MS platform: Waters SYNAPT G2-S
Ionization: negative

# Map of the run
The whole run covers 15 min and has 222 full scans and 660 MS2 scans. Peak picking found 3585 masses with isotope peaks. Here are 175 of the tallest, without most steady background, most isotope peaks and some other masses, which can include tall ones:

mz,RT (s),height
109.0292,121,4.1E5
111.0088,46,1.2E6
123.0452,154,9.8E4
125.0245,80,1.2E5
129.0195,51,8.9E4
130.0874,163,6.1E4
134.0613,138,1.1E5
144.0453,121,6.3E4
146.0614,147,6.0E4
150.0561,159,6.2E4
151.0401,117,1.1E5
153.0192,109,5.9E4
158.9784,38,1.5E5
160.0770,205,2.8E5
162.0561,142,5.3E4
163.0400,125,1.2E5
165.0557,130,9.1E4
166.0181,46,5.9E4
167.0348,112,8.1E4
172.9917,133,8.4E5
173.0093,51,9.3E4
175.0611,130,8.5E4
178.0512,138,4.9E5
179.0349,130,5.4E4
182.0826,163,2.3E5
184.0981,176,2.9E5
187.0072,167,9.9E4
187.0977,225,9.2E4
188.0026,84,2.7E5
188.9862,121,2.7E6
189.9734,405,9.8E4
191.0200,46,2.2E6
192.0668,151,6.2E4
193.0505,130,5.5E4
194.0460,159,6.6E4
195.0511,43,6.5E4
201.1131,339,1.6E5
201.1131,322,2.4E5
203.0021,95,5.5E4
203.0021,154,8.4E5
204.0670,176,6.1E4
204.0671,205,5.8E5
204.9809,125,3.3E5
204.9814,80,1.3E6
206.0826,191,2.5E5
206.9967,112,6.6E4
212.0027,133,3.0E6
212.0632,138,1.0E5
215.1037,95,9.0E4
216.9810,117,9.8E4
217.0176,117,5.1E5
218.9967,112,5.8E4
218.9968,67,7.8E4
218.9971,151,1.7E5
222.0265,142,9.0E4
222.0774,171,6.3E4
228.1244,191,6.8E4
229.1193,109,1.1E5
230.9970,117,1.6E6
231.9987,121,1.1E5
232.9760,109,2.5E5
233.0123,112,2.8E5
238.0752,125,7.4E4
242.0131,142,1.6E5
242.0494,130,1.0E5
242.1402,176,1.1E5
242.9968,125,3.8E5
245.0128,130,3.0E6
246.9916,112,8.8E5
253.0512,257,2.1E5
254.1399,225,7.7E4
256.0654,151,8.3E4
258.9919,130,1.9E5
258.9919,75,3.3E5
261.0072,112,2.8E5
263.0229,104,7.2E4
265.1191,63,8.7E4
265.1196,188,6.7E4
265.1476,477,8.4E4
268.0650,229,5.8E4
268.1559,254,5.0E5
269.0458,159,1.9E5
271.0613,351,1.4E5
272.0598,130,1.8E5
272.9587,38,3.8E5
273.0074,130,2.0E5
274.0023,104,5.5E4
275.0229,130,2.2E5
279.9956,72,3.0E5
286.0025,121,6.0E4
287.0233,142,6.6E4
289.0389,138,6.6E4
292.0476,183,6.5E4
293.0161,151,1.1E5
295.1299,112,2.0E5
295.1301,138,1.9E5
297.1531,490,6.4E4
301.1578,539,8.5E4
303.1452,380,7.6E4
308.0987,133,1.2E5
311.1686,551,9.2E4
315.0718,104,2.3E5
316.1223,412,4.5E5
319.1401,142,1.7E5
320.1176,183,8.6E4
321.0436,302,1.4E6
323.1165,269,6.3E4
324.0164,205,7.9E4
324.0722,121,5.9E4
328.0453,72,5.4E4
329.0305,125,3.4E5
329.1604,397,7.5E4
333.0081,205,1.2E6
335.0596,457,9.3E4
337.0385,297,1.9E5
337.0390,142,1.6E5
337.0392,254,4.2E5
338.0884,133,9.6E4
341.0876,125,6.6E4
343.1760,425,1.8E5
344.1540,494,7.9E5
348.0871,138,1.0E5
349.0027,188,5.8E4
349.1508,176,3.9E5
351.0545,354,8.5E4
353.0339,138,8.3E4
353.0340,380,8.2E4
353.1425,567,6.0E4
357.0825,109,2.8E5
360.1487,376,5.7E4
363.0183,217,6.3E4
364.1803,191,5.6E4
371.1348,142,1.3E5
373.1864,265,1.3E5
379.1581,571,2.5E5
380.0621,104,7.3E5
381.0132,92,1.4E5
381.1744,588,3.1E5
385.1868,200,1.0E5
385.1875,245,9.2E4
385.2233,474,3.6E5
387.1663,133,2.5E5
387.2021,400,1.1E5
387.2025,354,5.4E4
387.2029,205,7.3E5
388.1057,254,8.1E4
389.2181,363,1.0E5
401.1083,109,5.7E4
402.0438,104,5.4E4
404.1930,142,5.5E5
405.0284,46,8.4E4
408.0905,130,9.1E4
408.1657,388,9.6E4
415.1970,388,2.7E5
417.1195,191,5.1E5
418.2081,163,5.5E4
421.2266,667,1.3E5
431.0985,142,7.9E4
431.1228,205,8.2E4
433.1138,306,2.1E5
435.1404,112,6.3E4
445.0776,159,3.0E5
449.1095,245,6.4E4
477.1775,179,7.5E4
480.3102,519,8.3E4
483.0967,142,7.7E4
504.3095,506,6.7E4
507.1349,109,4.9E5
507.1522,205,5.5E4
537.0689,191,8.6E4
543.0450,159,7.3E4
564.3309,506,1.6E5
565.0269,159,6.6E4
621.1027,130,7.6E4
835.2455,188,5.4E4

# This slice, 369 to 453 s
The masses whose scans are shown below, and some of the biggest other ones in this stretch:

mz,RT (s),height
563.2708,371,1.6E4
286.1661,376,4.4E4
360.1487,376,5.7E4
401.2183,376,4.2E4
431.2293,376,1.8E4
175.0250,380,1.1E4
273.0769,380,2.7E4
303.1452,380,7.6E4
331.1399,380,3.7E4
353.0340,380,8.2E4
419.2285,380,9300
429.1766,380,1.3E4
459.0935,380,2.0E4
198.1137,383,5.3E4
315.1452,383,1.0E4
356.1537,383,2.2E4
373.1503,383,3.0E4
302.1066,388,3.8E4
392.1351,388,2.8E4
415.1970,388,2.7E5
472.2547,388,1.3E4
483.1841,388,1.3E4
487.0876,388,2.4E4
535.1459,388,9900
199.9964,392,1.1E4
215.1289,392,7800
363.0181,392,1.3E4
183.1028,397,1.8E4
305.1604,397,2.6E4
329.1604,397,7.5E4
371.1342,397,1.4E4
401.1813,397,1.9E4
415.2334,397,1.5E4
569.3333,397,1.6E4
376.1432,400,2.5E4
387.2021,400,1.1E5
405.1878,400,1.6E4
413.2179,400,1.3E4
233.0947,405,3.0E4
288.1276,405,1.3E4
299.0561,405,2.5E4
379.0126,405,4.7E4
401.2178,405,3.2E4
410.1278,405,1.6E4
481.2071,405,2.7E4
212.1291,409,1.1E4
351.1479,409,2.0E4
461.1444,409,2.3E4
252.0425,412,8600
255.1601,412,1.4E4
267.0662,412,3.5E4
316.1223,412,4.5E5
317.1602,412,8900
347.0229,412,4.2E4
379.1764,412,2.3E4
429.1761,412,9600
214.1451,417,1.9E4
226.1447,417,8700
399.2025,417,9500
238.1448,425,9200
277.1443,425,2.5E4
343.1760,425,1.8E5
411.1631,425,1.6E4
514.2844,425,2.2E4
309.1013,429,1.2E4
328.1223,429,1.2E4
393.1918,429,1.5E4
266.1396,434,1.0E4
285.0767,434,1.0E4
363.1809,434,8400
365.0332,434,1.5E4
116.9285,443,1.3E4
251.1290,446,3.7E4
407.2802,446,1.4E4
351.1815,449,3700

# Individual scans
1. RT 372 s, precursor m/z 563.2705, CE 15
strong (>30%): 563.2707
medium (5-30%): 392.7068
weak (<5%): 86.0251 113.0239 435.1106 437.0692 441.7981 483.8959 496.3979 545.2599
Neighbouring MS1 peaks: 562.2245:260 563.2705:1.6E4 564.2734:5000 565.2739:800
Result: Precursor loses H2O to 545.2599.

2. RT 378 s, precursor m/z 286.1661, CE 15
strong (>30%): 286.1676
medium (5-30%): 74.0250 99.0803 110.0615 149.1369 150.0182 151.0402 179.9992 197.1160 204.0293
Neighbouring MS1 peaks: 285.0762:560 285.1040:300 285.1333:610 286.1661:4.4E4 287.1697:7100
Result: Not annotated.

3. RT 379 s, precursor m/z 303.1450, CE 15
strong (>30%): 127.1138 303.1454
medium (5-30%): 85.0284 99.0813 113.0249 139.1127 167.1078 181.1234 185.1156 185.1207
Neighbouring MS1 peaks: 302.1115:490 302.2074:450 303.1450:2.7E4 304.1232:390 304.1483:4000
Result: Assigned product ions: 139.1127 C9H15O-, 127.1138 C8H15O-, 85.0284 C4H5O2-. Likely formula C14H24O7 ([M-H]-, ion C14H23O7-). Estimated probability 0.91.

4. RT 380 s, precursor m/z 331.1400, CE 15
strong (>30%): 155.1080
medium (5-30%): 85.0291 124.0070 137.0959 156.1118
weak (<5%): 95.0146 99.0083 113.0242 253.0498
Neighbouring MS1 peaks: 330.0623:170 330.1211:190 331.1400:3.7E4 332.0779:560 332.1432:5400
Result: Precursor loses C6H8O6 to 155.1080. Fragments: 155.1080 C9H15O2-, 137.0959 C9H13O-, 85.0291 C4H5O2-. Likely formula C15H24O8 ([M-H]-, ion C15H23O8-). Estimated probability 0.80.

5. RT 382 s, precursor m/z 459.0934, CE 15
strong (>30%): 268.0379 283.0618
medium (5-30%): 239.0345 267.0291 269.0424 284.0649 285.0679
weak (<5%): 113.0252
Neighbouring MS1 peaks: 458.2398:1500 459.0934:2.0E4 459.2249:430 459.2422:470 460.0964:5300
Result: Precursor loses C6H8O6 to 283.0618. [M-H]- of C22H20O11; a weak lead is Oroxyloside, COc1c(OC2OC(C(=O)O)C(O)C(O)C2O)cc2oc(-c3ccccc3)cc(=O)c2c1O or something close to it. Estimated probability 0.65.

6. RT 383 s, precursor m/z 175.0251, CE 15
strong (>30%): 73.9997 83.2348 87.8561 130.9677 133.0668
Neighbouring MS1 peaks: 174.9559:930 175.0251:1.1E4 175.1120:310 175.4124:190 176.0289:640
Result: Best ion formula, uncertain: C6H7O6-. Much of the strong signal is not assigned to this ion.

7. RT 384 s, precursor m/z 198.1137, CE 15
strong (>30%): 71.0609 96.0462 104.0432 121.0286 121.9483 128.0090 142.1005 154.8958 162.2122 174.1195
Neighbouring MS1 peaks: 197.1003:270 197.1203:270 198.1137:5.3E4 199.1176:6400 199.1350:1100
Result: Peaks explained: 121.0286 C7H5O2-, 96.0462 C5H6NO-. Best ion formula, uncertain: C10H16NO3-. Much of the strong signal is not assigned to this ion.

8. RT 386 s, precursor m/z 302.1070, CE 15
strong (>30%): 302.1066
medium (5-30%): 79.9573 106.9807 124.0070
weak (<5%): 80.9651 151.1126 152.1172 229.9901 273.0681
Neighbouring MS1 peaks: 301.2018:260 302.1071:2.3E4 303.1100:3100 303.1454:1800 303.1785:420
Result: Peaks explained: 151.1126 C10H15O-, 124.0070 C2H6NO3S-, 106.9807 C2H3O3S-. Likely formula C13H21NO5S ([M-H]-, ion C13H20NO5S-). Estimated probability 0.95.

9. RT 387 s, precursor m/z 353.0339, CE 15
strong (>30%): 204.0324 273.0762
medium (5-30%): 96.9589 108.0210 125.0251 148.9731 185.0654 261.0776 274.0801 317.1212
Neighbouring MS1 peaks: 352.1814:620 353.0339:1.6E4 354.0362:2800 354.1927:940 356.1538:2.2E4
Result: Precursor loses SO3 to 273.0762. Peaks explained: 273.0762 C15H13O5-, 125.0251 C6H5O3-. Best ion formula, uncertain: C15H13O8S-. Estimated probability 0.60.

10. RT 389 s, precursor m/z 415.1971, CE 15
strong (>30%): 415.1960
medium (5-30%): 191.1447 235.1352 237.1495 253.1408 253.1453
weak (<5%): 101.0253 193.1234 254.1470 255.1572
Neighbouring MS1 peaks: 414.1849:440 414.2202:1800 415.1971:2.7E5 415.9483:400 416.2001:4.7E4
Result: Precursor loses C6H10O5 to 253.1453, C6H12O6 to 235.1352. Assigned product ions: 253.1453 C14H21O4-, 237.1495 C14H21O3-, 235.1352 C14H19O3-, 193.1234 C12H17O2-, 191.1447 C13H19O-, 101.0253 C4H5O3-. Best ion formula, uncertain: C20H31O9-. Estimated probability 0.62.

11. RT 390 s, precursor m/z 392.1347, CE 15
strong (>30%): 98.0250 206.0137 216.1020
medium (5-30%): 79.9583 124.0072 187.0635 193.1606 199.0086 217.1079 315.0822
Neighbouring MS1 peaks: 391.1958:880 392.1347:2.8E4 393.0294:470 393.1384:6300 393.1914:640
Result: Precursor loses C6H8O6 to 216.1020.

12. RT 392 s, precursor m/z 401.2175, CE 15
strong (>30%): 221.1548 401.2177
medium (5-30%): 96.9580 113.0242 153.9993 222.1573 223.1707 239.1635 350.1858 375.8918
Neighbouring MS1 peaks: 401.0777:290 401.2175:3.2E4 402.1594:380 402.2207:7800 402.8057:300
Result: Precursor loses C6H10O5 to 239.1635, C6H12O6 to 221.1548. Fragment formulas: 239.1635 C14H23O3-, 223.1707 C14H23O2-, 221.1548 C14H21O2-, 113.0242 C5H5O3-. Best ion formula, uncertain: C20H33O8-. Estimated probability 0.53.

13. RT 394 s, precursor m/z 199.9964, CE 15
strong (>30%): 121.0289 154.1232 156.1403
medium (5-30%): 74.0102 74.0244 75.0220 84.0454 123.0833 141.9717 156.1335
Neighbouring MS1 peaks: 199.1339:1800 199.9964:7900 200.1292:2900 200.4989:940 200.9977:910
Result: No annotation.

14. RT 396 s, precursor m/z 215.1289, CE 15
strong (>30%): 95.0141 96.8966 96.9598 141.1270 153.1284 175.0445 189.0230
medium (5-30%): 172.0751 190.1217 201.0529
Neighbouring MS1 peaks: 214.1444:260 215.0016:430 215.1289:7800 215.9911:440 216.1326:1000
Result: Peaks explained: 153.1284 C10H17O-, 95.0141 C5H3O2-. Best ion formula, uncertain: C11H19O4-. Much of the strong signal is not assigned to this ion.

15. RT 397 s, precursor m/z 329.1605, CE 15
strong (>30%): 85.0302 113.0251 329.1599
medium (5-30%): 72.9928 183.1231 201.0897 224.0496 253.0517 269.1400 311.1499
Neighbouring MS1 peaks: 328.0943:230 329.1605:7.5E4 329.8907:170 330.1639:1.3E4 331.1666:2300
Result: Precursor loses H2O to 311.1499, C2H4O2 to 269.1400. Best ion formula, uncertain: C16H25O7-.

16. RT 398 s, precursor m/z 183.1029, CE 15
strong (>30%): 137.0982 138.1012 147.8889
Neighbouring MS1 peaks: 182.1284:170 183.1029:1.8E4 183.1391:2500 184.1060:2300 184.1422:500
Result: Composition C10H15O3-; not identified further. Estimated probability 0.97.

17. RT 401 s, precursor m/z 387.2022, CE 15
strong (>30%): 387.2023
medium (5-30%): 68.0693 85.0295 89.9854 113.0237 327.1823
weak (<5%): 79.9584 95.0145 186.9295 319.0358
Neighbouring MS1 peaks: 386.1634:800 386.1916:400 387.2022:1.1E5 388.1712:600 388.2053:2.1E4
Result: Precursor loses C2H4O2 to 327.1823. Assigned product ions: 327.1823 C17H27O6-, 113.0237 C5H5O3-, 85.0295 C4H5O2-. Best ion formula, uncertain: C19H31O8-.

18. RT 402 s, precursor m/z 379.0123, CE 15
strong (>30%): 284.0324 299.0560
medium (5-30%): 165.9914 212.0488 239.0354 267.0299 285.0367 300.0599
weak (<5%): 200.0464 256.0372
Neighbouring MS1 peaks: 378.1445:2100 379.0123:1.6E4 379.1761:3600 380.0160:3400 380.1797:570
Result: Likely formula C16H12O9S ([M-H]-, ion C16H11O9S-). Estimated probability 0.96. Likely class: Flavonoids.
Ranked candidates for C16H12O9S [M-H]-: COc1cc(O)c2c(=O)cc(-c3ccccc3O)oc2c1OS(=O)(=O)O (in silico) 12%; COc1cc(O)c2c(=O)cc(-c3ccccc3OS(=O)(=O)O)oc2c1O (in silico) 3%; something else 85%

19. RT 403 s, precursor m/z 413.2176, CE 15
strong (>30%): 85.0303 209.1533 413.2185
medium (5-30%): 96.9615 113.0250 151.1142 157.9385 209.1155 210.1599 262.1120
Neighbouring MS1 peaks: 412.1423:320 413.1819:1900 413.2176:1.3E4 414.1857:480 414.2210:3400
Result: Unassigned.

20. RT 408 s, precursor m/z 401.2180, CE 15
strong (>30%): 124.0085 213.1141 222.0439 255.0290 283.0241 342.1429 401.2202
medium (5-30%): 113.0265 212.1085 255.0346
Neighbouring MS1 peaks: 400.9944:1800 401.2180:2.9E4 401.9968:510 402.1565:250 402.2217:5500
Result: Precursor loses C3H9N to 342.1429.

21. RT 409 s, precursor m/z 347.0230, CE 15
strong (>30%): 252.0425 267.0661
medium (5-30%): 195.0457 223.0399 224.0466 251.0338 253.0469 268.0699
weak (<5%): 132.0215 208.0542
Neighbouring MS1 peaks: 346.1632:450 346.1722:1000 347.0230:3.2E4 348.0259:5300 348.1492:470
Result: Precursor loses SO3 to 267.0661. Peaks explained: 267.0661 C16H11O4-, 195.0457 C13H7O2-. Tentatively Formononetin 7-sulfate, COc1ccc(-c2coc3cc(OS(=O)(=O)O)ccc3c2=O)cc1 (C16H12O7S, [M-H]-). Estimated probability 0.60. Likely class: Isoflavonoids.
Ranked candidates for C16H12O7S [M-H]-: Formononetin 7-sulfate, COc1ccc(-c2coc3cc(OS(=O)(=O)O)ccc3c2=O)cc1 60%; something else 40%

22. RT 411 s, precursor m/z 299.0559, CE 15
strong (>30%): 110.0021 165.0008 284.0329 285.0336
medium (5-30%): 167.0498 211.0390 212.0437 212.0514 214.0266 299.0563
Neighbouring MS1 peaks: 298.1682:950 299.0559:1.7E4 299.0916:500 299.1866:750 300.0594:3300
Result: Comes out with scan 18, which has this ion among its fragments, so it may be a piece formed before the scan. Without that clue: Fragment formulas: 211.0390 C13H7O3-, 167.0498 C12H7O-. Composition C16H11O6-; not identified further. Estimated probability 0.99.

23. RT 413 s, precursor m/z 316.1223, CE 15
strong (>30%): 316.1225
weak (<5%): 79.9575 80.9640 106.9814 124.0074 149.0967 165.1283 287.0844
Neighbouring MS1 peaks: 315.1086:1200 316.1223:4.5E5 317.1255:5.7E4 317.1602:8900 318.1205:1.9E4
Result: Assigned product ions: 124.0074 C2H6NO3S-, 106.9814 C2H3O3S-. Likely formula C14H23NO5S ([M-H]-, ion C14H22NO5S-). Estimated probability 0.96.

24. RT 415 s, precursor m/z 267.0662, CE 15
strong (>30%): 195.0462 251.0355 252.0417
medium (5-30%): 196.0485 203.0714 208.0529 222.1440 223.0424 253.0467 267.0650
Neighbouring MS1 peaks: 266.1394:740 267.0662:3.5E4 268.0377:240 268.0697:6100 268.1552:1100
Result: Comes out with scan 21, whose fragments include this mass, so it may be a piece formed before the scan. From this scan alone: Likely formula C16H12O4 ([M-H]-, ion C16H11O4-). Estimated probability 0.94. Likely class: Isoflavonoids.
Ranked candidates for C16H12O4 [M-H]-: isoformononetin, COc1ccc2c(=O)c(-c3ccc(O)cc3)coc2c1 24%; Formononetin, COc1ccc(-c2coc3cc(O)ccc3c2=O)cc1 7%; 7-hydroxy-3-(3-methoxyphenyl)chromen-4-one, COc1cccc(-c2coc3cc(O)ccc3c2=O)c1 4%; something else 65%

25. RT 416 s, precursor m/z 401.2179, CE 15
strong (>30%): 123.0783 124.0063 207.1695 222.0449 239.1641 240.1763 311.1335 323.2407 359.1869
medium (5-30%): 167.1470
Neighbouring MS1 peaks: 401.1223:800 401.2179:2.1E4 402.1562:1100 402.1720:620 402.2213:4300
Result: Precursor loses C6H10O5 to 239.1641.

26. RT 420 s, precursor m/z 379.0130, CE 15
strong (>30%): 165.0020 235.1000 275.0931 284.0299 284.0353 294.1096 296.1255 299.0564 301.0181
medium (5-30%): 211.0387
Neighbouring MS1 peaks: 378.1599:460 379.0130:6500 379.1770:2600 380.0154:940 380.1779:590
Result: Precursor loses SO3 to 299.0564.

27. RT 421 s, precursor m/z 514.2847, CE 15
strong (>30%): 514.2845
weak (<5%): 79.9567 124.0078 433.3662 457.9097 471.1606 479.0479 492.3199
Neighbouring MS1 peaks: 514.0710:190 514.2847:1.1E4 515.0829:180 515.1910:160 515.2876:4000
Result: Best ion formula, uncertain: C26H44NO7S-.

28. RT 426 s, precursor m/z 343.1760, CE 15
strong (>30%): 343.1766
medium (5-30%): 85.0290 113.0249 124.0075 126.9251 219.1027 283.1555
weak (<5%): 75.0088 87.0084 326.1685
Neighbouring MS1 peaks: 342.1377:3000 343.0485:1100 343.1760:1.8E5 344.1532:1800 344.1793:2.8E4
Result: Precursor loses C2H4O2 to 283.1555. Assigned ions: 283.1555 C15H23O5-, 113.0249 C5H5O3-, 85.0290 C4H5O2-. Best ion formula, uncertain: C17H27O7-. Estimated probability 0.82.

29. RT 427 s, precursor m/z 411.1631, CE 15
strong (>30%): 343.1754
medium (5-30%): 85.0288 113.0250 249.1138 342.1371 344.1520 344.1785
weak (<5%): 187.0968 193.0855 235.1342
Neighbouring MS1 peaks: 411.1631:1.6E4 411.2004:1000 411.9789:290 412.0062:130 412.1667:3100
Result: Best ion formula, uncertain: C18H28NaO9-. This ion alone may not settle the call. Estimated probability 0.67.

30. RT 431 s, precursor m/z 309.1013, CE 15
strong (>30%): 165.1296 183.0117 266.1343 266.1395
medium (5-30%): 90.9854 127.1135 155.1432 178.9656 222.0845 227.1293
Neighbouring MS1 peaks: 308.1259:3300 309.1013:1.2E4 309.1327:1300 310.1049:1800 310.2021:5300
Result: No confident match or formula.

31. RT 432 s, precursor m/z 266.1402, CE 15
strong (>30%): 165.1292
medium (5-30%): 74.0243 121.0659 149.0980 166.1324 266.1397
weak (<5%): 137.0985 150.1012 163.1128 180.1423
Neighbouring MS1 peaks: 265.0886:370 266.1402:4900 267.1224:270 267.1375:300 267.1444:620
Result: Assigned ions: 165.1292 C11H17O-, 149.0980 C10H13O-. Best ion formula, uncertain: C14H20NO4-. Estimated probability 0.62.

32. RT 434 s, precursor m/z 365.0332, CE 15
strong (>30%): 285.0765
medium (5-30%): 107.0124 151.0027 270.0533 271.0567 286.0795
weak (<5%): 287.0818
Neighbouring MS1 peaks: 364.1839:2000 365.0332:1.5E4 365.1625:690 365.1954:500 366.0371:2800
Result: Precursor loses SO3 to 285.0765. Formula candidates: C10H14N4O7PS- 0.08.

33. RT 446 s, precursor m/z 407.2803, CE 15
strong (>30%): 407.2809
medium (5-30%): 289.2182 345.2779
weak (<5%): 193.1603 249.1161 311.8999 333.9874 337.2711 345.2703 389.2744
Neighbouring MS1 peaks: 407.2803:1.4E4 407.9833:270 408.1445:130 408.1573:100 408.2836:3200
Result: Likely formula C24H40O5 ([M-H]-, ion C24H39O5-).

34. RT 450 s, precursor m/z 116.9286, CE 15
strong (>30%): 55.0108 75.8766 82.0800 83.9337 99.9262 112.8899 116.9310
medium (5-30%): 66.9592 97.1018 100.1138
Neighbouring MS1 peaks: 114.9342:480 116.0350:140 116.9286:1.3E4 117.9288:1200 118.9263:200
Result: No confident match or formula.

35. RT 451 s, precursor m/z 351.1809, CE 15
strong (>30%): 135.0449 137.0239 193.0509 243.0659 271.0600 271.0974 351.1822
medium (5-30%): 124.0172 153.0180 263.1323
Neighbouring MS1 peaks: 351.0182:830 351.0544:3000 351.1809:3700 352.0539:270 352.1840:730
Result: Unknown. The spectrum may be mixed.

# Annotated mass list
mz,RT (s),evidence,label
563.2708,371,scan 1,unlabelled
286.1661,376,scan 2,unlabelled
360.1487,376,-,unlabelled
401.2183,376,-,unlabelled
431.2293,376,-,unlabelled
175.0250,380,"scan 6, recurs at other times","tentatively C6H7O6- (the spectrum may be mixed) (perhaps background, or a peak's tail)"
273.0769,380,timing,probably an in-source fragment of the molecule that gives 353.0340 (tentatively C15H13O8S-)
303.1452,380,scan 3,probably C14H24O7 [M-H]-
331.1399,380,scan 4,probably C15H24O8 [M-H]-
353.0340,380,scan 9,tentatively C15H13O8S-
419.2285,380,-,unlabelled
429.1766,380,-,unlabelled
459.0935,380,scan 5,"tentatively Oroxyloside or an isomer, C22H20O11 [M-H]-"
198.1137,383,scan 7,tentatively C10H16NO3- (the spectrum may be mixed)
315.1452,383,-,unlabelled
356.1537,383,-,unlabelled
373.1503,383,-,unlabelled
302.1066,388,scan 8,probably C13H21NO5S [M-H]-
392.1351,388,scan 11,unlabelled
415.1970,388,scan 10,tentatively C20H31O9-
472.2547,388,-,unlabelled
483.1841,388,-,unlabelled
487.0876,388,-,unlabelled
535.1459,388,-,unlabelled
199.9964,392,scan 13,unlabelled
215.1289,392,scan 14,tentatively C11H19O4- (the spectrum may be mixed)
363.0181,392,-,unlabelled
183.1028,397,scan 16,C10H15O3-
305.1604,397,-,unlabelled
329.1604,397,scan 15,tentatively C16H25O7-
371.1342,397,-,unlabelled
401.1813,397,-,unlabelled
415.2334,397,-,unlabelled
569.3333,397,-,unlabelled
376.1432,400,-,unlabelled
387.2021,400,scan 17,tentatively C19H31O8-
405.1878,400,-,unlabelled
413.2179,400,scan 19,unlabelled
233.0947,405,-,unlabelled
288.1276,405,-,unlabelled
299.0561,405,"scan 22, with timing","C16H11O6-, probably an in-source fragment of the molecule that gives 379.0126 (C16H12O9S)"
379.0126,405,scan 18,probably C16H12O9S [M-H]-
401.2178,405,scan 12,tentatively C20H33O8-
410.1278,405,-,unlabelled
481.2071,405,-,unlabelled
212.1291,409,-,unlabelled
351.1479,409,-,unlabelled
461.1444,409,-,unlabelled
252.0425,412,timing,probably an in-source fragment of the molecule that gives 347.0229 (tentatively Formononetin 7-sulfate)
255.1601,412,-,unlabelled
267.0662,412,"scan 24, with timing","C16H11O4-, probably an in-source fragment of the molecule that gives 347.0229 (tentatively Formononetin 7-sulfate)"
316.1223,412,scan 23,probably C14H23NO5S [M-H]-
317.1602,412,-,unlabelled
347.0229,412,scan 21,"tentatively Formononetin 7-sulfate, C16H12O7S [M-H]-"
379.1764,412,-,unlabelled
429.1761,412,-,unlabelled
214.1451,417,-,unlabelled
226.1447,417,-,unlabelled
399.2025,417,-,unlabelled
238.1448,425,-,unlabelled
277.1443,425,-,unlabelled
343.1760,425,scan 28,tentatively C17H27O7-
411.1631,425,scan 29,tentatively C18H28NaO9-
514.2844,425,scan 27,tentatively C26H44NO7S-
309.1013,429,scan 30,unlabelled
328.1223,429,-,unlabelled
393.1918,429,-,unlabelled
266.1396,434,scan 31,tentatively C14H20NO4-
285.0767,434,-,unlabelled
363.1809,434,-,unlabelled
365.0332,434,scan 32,unlabelled
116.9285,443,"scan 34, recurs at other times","unlabelled (perhaps background, or a peak's tail)"
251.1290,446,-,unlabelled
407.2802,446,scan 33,probably C24H40O5 [M-H]-
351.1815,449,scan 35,unlabelled

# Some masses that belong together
- At 405 s, 2 masses probably come from one molecule, C16H12O9S: 379.0126 [M-H]- and 299.0561 fragment.
- At 412 s, 3 masses probably come from one molecule, tentatively Formononetin 7-sulfate (C16H12O7S): 347.0229 [M-H]-, 252.0425 fragment and 267.0662 fragment.